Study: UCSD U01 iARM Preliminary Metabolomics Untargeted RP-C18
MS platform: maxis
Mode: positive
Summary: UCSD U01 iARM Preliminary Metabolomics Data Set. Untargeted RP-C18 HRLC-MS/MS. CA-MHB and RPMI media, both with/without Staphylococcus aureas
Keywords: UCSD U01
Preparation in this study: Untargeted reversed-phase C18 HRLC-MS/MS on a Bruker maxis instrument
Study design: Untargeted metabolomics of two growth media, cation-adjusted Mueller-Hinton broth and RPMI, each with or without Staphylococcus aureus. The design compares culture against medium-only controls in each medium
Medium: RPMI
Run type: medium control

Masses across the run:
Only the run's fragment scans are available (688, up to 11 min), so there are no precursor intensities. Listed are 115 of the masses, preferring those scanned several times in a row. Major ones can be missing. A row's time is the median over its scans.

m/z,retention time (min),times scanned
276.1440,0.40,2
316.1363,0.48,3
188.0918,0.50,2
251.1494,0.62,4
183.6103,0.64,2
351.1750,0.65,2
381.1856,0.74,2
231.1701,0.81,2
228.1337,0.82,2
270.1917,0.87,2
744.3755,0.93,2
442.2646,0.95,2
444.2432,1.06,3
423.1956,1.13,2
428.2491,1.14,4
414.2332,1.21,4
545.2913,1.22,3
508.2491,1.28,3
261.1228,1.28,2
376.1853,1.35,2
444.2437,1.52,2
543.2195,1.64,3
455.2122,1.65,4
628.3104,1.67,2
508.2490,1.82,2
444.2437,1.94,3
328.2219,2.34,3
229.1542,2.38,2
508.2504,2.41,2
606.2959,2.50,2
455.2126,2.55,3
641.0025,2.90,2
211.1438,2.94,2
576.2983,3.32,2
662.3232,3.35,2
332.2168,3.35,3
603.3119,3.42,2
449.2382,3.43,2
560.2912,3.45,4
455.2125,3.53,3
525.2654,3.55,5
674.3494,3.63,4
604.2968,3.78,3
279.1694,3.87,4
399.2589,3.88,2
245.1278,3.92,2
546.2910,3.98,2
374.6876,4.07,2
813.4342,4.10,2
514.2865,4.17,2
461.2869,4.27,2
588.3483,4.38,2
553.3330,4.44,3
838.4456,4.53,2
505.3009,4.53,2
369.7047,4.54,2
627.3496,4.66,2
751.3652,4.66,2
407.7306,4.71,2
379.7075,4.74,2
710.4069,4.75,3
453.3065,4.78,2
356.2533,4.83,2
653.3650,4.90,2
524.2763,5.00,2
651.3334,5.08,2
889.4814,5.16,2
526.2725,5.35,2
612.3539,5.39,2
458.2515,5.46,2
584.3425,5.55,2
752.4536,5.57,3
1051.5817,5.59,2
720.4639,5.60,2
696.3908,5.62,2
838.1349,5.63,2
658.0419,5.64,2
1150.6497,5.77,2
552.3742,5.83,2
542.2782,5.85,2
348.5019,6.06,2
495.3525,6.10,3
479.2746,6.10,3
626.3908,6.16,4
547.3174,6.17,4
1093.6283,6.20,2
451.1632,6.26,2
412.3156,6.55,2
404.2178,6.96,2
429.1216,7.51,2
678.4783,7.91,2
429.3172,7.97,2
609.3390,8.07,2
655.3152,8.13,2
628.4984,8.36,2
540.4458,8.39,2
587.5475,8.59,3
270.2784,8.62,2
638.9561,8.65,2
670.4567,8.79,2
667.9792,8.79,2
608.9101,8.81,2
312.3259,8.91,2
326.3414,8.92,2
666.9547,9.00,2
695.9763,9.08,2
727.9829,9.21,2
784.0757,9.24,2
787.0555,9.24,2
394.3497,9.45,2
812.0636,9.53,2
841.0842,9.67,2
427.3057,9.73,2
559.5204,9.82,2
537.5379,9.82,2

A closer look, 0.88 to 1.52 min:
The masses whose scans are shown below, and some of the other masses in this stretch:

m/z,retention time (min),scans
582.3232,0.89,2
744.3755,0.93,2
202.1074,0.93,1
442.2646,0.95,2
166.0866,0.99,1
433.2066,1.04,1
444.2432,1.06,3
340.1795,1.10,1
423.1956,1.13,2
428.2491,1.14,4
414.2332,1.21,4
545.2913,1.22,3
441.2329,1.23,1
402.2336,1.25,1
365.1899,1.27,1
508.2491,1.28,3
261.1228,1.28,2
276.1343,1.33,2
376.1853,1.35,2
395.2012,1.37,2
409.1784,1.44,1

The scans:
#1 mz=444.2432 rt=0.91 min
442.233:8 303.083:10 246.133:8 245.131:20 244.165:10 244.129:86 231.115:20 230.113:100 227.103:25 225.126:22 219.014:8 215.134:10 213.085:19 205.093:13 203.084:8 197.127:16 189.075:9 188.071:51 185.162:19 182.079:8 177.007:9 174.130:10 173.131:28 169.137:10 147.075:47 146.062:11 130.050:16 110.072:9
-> C19H34N5O7+; most likely C19H33N5O7 as [M+H]+. No structure assigned. A better scan would help confirm this.
Peaks:
244.165 C11H22N3O3+
227.103 C10H15N2O4+
205.093 C6H13N4O4+
188.071 C11H10NO2+
182.079 C4H12N3O5+
174.130 C12H16N+
173.131 C8H17N2O2+
146.062 C9H8NO+
130.050 C5H8NO3+
110.072 C5H8N3+
Ranked candidates for C19H33N5O7 [M+H]+:
CC(C)C(NC(=O)C(N)C(C)O)C(=O)N1CCCC1C(=O)NC(CCC(N)=O)C(=O)O (in silico): 0.06
CCC(C)C(NC(=O)C(N)CO)C(=O)N1CCCC1C(=O)NC(CCC(N)=O)C(=O)O (in silico): 0.04
other: 0.90

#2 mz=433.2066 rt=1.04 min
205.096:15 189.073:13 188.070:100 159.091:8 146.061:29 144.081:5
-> C21H29N4O6+; most likely C21H28N4O6 as [M+H]+. No structure assigned.
Peaks:
205.096 C11H13N2O2+
188.070 C11H10NO2+
159.091 C10H11N2+
146.061 C9H8NO+
144.081 C10H10N+

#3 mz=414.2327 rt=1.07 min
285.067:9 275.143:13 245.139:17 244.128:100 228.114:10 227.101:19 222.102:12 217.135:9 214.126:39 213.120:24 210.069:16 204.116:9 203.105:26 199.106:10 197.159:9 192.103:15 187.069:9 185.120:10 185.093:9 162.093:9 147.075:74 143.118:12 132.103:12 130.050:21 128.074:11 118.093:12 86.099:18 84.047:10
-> Small ions: 147.075 C5H11N2O3+.

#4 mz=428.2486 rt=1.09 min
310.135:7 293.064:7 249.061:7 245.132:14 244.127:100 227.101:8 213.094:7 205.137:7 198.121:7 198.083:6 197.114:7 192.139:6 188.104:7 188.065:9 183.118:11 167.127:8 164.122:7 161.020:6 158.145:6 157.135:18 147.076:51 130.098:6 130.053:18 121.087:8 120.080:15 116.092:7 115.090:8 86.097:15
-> C19H34N5O6+; most likely C19H33N5O6 as [M+H]+. No structure assigned. Class: Polypeptides. A better scan would help confirm this.
Peaks:
213.094 C14H13O2+
197.114 C6H17N2O5+
192.139 C12H18NO+
188.104 C7H14N3O3+
188.065 C6H10N3O4+
183.118 C14H15+
161.020 C4H5N2O5+
157.135 C8H17N2O+
147.076 C5H11N2O3+
130.098 C5H12N3O+
121.087 C5H13O3+
120.080 C8H10N+
86.097 C5H12N+
Ranked candidates for C19H33N5O6 [M+H]+:
CC(C)CC(NC(=O)C(C)N)C(=O)N1CCCC1C(=O)NC(CCC(N)=O)C(=O)O (in silico): 0.11
CCC(C)C(NC(=O)C(C)N)C(=O)N1CCCC1C(=O)NC(CCC(N)=O)C(=O)O (in silico): 0.06
other: 0.83

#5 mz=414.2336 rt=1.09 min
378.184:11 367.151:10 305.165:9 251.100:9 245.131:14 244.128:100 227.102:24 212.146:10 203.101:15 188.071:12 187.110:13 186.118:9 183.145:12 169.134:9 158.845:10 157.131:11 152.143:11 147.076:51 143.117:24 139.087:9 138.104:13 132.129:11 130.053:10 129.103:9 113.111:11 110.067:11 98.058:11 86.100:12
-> C18H32N5O6+; most likely C18H31N5O6 as [M+H]+. No structure assigned. Class: Polypeptides. A better scan would help confirm this.
Peaks:
305.165 C15H21N4O3+
251.100 C7H15N4O6+
212.146 C15H18N+
188.071 C11H10NO2+
169.134 C9H17N2O+
152.143 C10H18N+
139.087 C7H11N2O+
138.104 C7H12N3+
129.103 C6H13N2O+
Ranked candidates for C18H31N5O6 [M+H]+:
CCC(C)C(NC(=O)CN)C(=O)N1CCCC1C(=O)NC(CCC(N)=O)C(=O)O (in silico): 0.09
CC(C)CC(NC(=O)CN)C(=O)N1CCCC1C(=O)NC(CCC(N)=O)C(=O)O (in silico): 0.08
other: 0.83

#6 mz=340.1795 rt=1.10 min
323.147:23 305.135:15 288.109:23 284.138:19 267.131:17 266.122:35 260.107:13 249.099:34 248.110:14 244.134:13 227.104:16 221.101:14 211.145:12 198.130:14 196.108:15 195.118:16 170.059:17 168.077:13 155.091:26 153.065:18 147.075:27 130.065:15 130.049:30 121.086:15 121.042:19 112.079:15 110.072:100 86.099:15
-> Small ions: 147.075 C5H11N2O3+, 121.086 C5H13O3+.

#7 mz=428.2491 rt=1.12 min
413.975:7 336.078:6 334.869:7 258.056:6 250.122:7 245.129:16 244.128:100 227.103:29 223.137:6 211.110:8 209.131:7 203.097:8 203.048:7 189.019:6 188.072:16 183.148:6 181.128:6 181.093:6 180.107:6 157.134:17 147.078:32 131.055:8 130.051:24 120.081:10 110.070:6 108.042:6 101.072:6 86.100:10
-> C19H34N5O6+; most likely C19H33N5O6 as [M+H]+. No structure assigned. Class: Polypeptides. A better scan would help confirm this.
Peaks:
227.103 C10H15N2O4+
188.072 C11H10NO2+
181.093 C4H13N4O4+
157.134 C8H17N2O+
147.078 C5H11N2O3+
130.051 C5H8NO3+
120.081 C8H10N+
110.070 C5H8N3+
101.072 C4H9N2O+
Ranked candidates for C19H33N5O6 [M+H]+:
CC(C)CC(NC(=O)C(C)N)C(=O)N1CCCC1C(=O)NC(CCC(N)=O)C(=O)O (in silico): 0.11
CCC(C)C(NC(=O)C(C)N)C(=O)N1CCCC1C(=O)NC(CCC(N)=O)C(=O)O (in silico): 0.06
other: 0.83

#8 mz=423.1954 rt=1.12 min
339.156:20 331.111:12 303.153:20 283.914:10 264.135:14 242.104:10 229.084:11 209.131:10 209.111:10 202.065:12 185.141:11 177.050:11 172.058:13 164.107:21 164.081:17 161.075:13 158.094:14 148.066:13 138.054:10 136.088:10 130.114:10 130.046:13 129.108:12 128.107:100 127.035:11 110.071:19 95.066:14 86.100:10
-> Not annotated.

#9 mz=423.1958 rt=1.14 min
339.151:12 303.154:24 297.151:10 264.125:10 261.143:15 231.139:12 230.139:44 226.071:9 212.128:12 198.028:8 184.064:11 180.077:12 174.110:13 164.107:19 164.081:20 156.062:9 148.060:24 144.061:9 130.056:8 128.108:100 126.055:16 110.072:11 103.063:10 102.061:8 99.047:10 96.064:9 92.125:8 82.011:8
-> Neutral losses: C6H10O5 to 261.143. Candidate ion formulas, none certain: C21H31N2O5S+, score 0.09.

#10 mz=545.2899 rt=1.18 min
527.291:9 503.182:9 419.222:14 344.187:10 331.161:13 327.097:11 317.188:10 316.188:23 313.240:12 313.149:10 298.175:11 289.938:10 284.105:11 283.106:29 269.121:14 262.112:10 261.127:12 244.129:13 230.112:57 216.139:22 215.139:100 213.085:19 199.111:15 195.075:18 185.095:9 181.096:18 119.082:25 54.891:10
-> C23H41N6O9+; most likely C23H40N6O9 as [M+H]+. No structure assigned. A better scan would help confirm this.
Peaks:
344.187 C20H26NO4+
327.097 C12H15N4O7+
317.188 C18H25N2O3+
316.188 C14H26N3O5+
262.112 C15H12N5+
261.127 C19H17O+
244.129 C10H18N3O4+
216.139 C14H18NO+
215.139 C10H19N2O3+
213.085 C4H13N4O6+
119.082 C4H11N2O2+
Ranked candidates for C23H40N6O9 [M+H]+:
CC(C)C(NC(=O)C1CCCN1C(=O)C(NC(=O)C(CCC(N)=O)NC(=O)C(N)C(C)O)C(C)O)C(=O)O (in silico): 0.15
other: 0.85

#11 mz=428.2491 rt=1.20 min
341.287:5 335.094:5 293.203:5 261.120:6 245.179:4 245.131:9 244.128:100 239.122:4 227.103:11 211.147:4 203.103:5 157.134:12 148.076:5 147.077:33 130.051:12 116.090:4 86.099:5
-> C19H34N5O6+; most likely C19H33N5O6 as [M+H]+. No structure assigned. Class: Polypeptides. A better scan would help confirm this.
Peaks:
261.120 C9H17N4O5+
245.179 C14H21N4+
239.122 C8H19N2O6+
227.103 C10H15N2O4+
203.103 C8H15N2O4+
157.134 C8H17N2O+
148.076 C9H10NO+
147.077 C5H11N2O3+
130.051 C5H8NO3+
Ranked candidates for C19H33N5O6 [M+H]+:
CCC(C)C(NC(=O)C(C)N)C(=O)N1CCCC1C(=O)NC(CCC(N)=O)C(=O)O (in silico): 0.13
CC(C)CC(NC(=O)C(C)N)C(=O)N1CCCC1C(=O)NC(CCC(N)=O)C(=O)O (in silico): 0.08
other: 0.79

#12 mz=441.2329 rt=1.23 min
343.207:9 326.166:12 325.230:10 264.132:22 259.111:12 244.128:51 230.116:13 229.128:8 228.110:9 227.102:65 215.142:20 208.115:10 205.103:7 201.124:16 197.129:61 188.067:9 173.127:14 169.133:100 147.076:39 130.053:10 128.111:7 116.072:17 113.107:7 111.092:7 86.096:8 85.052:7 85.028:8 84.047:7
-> C20H33N4O7+; most likely C20H32N4O7 as [M+H]+. No structure assigned.
Peaks:
244.128 C10H18N3O4+
229.128 C9H17N4O3+
228.110 C7H18NO7+
227.102 C10H15N2O4+
208.115 C15H14N+
205.103 C16H13+
201.124 C9H17N2O3+
197.129 C10H17N2O2+
188.067 C6H10N3O4+
173.127 C8H17N2O2+
169.133 C9H17N2O+
147.076 C5H11N2O3+
116.072 C5H10NO2+
113.107 C6H13N2+
111.092 C6H11N2+
86.096 C5H12N+
85.028 C4H5O2+
Ranked candidates for C20H32N4O7 [M+H]+:
CC(C)C(NC(=O)C1CCCN1)C(=O)NC(CCC(=O)O)C(=O)N1CCCC1C(=O)O (in silico): 0.14
other: 0.86

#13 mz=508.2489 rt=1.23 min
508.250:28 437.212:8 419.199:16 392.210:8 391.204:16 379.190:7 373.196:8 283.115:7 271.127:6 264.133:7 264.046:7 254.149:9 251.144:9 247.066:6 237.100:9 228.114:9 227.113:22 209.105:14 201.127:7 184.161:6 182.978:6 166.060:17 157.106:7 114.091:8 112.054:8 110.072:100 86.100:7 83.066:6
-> Tentative composition C22H34N7O7+. A better scan would help confirm this.
Peaks:
508.250 C22H34N7O7+ precursor
437.212 C19H29N6O6+ loss of C3H5NO
391.204 C19H27N4O5+
247.066 C7H11N4O6+
114.091 C6H12NO+
110.072 C5H8N3+
Ranked candidates for C22H33N7O7 [M+H]+:
CCC(C)C(NC(=O)CNC(=O)C1CCC(=O)N1)C(=O)NC(Cc1cnc[nH]1)C(=O)NC(C)C(=O)O (in silico): 0.11
other: 0.89

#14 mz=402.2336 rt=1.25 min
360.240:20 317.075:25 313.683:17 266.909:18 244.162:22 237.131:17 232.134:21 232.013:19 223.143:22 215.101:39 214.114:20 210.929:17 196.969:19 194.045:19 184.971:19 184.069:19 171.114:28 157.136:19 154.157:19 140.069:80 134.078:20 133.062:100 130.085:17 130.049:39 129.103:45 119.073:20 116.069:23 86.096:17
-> C17H32N5O6+; most likely C17H31N5O6 as [M+H]+. No structure assigned. A better scan would help confirm this.
Peaks:
232.134 C14H18NO2+
171.114 C8H15N2O2+
157.136 C8H17N2O+
133.062 C4H9N2O3+
129.103 C6H13N2O+
86.096 C5H12N+

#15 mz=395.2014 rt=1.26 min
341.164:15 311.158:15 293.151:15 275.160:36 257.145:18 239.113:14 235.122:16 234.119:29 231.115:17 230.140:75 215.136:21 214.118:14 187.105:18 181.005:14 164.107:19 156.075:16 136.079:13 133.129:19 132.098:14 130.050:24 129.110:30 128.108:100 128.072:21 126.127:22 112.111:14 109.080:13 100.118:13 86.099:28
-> Neutral losses: C6H12O6 to 215.136. Small ions: 126.127 C8H16N+, 112.111 C7H14N+.

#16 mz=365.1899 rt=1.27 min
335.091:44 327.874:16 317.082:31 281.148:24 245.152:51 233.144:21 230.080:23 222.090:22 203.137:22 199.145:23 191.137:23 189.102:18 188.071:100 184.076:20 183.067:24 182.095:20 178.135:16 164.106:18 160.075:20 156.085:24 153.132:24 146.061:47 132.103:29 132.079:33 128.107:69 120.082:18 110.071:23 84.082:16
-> Neutral losses: C6H10O5 to 203.137. Small ions: 84.082 C5H10N+. Commonly read as 84.082 (lysine or pipecolate immonium), though other structures fit.

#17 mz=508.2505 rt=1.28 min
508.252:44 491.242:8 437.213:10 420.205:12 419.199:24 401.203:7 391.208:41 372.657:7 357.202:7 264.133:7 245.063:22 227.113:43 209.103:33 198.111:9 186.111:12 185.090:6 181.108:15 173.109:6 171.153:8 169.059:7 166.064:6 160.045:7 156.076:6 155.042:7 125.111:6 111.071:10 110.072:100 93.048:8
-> C22H34N7O7+; most likely C22H33N7O7 as [M+H]+. No structure assigned. A better scan would help confirm this.
Peaks:
508.252 C22H34N7O7+ precursor
437.213 C19H29N6O6+ loss of C3H5NO
401.203 C17H29N4O7+
391.208 C18H27N6O4+
173.109 C11H13N2+
156.076 C6H10N3O2+
110.072 C5H8N3+
Ranked candidates for C22H33N7O7 [M+H]+:
CCC(C)C(NC(=O)CNC(=O)C1CCC(=O)N1)C(=O)NC(Cc1cnc[nH]1)C(=O)NC(C)C(=O)O (in silico): 0.17
other: 0.83

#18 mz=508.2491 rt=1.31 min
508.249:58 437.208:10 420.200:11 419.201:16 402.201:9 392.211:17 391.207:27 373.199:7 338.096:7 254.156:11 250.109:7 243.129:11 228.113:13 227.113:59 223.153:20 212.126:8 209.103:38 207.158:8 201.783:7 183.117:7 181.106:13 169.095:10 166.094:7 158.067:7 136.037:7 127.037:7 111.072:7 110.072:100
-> C22H34N7O7+; most likely C22H33N7O7 as [M+H]+. No structure assigned. A better scan would help confirm this.
Peaks:
508.249 C22H34N7O7+ precursor
437.208 C20H29N4O7+ loss of C2H5N3
420.200 C18H26N7O5+ loss of C4H8O2
419.201 C19H27N6O5+ loss of C3H7NO2
338.096 C14H16N3O7+
243.129 C6H19N4O6+
183.117 C14H15+
110.072 C5H8N3+
Ranked candidates for C22H33N7O7 [M+H]+:
CCC(C)C(NC(=O)CNC(=O)C1CCC(=O)N1)C(=O)NC(Cc1cnc[nH]1)C(=O)NC(C)C(=O)O (in silico): 0.15
other: 0.85

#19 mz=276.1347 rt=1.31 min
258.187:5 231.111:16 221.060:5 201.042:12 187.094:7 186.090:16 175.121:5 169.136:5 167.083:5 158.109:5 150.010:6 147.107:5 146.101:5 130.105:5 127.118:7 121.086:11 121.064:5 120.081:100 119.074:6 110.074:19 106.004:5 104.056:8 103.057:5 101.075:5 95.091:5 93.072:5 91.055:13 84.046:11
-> C14H18N3O3+; most likely C14H17N3O3 as [M+H]+. No structure assigned. A better scan would help confirm this.
Peaks:
231.111 C13H15N2O2+ loss of CH3NO
186.090 C12H12NO+ loss of C2H6N2O2
167.083 C8H11N2O2+
121.064 C8H9O+
120.081 C8H10N+
106.004 C4N3O+
93.072 C7H9+
91.055 C7H7+
84.046 C4H6NO+

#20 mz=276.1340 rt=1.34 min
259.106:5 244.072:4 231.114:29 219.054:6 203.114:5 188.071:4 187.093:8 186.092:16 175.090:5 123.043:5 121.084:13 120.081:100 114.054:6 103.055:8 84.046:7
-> Tentatively Cyclo(S-Phe-S-Gln), NC(=O)CCC1NC(=O)C(Cc2ccccc2)NC1=O or a related isomer (C14H17N3O3, [M+H]+). Class: Carboxylic acids and derivatives.
Peaks:
259.106 C14H15N2O3+ loss of NH3
231.114 C13H15N2O2+ loss of CH3NO
188.071 C11H10NO2+ loss of C3H8N2O
186.092 C12H12NO+ loss of C2H6N2O2
120.081 C8H10N+
114.054 C5H8NO2+
103.055 C8H7+
84.046 C4H6NO+

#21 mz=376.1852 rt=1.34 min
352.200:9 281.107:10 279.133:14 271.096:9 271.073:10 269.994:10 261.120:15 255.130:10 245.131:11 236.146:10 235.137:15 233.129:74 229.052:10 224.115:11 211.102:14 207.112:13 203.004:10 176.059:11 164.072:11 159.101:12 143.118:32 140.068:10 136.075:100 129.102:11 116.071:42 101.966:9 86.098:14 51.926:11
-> Tentatively Pro-Tyr-Pro, O=C(NC(Cc1ccc(O)cc1)C(=O)N1CCCC1C(=O)O)C1CCCN1 or a related isomer (C19H25N3O5, [M+H]+). A better scan would help confirm this.
Peaks:
279.133 C14H19N2O4+ loss of C5H7NO
271.096 C16H15O4+
245.131 C14H17N2O2+
236.146 C17H18N+
233.129 C13H17N2O2+
229.052 C13H9O4+
207.112 C11H15N2O2+
164.072 C9H10NO2+
143.118 C7H15N2O+
136.075 C8H10NO+
129.102 C6H13N2O+
116.071 C5H10NO2+
86.098 C5H12N+
Ranked candidates for C19H25N3O5 [M+H]+:
Pro-Tyr-Pro, O=C(NC(Cc1ccc(O)cc1)C(=O)N1CCCC1C(=O)O)C1CCCN1: 0.39
Tyr-Pro-Pro, NC(Cc1ccc(O)cc1)C(=O)N1CCCC1C(=O)N1CCCC1C(=O)O: 0.03
other: 0.58

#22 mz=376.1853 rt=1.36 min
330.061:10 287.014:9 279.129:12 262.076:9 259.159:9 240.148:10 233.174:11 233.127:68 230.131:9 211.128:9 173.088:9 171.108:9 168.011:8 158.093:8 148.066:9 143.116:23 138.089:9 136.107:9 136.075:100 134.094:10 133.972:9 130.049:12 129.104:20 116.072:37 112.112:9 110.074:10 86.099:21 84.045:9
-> Tentatively Pro-Tyr-Pro, O=C(NC(Cc1ccc(O)cc1)C(=O)N1CCCC1C(=O)O)C1CCCN1 or a related isomer (C19H25N3O5, [M+H]+). A better scan would help confirm this.
Peaks:
230.131 C13H16N3O+
211.128 C7H19N2O5+
158.093 C6H12N3O2+
138.089 C3H12N3O3+
136.107 C4H14N3O2+
136.075 C8H10NO+
130.049 C5H8NO3+
129.104 C6H13N2O+
116.072 C5H10NO2+
112.112 C7H14N+
84.045 C4H6NO+
Ranked candidates for C19H25N3O5 [M+H]+:
Pro-Tyr-Pro, O=C(NC(Cc1ccc(O)cc1)C(=O)N1CCCC1C(=O)O)C1CCCN1: 0.39
Tyr-Pro-Pro, NC(Cc1ccc(O)cc1)C(=O)N1CCCC1C(=O)N1CCCC1C(=O)O: 0.03
other: 0.58

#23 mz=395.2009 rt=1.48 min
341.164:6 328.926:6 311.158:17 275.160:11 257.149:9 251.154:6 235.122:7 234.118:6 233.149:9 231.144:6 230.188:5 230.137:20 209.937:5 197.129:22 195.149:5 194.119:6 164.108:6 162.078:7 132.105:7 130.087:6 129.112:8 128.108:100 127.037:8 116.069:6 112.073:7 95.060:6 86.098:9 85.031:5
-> Tentative composition C20H31N2O4S+.
Peaks:
311.158 C19H23N2S+
275.160 C16H23N2S+
257.149 C12H21N2O4+
251.154 C17H19N2+
234.118 C10H20NO3S+
233.149 C10H21N2O4+
231.144 C12H23O2S+
230.137 C11H20NO4+
197.129 C10H17N2O2+
195.149 C11H19N2O+
194.119 C11H16NO2+
164.108 C10H14NO+
162.078 C6H12NO4+
130.087 C6H12NO2+
128.108 C7H14NO+
95.060 C5H7N2+
86.098 C5H12N+
Ranked candidates for C20H30N2O4S [M+H]+:
CCOC(=O)c1c(NC(=O)CCN2CC(C)OC(C)C2)sc2c1CCCC2: 0.38
CCOC(=O)c1c(NC(=O)CN2CC(C)OC(C)C2)sc2c1CCC(C)C2: 0.18
other: 0.44

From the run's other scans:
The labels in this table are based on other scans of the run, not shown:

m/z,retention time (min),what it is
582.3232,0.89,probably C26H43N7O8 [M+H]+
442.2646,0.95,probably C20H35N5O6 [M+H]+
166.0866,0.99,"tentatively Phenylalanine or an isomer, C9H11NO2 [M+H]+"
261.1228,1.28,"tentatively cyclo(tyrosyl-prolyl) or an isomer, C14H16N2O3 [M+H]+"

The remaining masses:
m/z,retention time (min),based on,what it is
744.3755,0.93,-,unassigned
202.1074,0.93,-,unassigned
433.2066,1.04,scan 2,probably C21H28N4O6 [M+H]+
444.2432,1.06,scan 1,probably C19H33N5O7 [M+H]+
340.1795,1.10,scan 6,unassigned
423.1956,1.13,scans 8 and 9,unassigned
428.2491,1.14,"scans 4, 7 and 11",probably C19H33N5O6 [M+H]+
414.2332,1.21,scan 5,probably C18H31N5O6 [M+H]+
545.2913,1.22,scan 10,probably C23H40N6O9 [M+H]+
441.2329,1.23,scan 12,probably C20H32N4O7 [M+H]+
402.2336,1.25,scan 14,probably C17H31N5O6 [M+H]+
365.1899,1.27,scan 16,unassigned
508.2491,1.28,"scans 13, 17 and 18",probably C22H33N7O7 [M+H]+
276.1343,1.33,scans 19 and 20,"tentatively Cyclo(S-Phe-S-Gln) or an isomer, C14H17N3O3 [M+H]+"
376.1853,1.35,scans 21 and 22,"tentatively Pro-Tyr-Pro or an isomer, C19H25N3O5 [M+H]+"
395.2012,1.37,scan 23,tentatively C20H31N2O4S+
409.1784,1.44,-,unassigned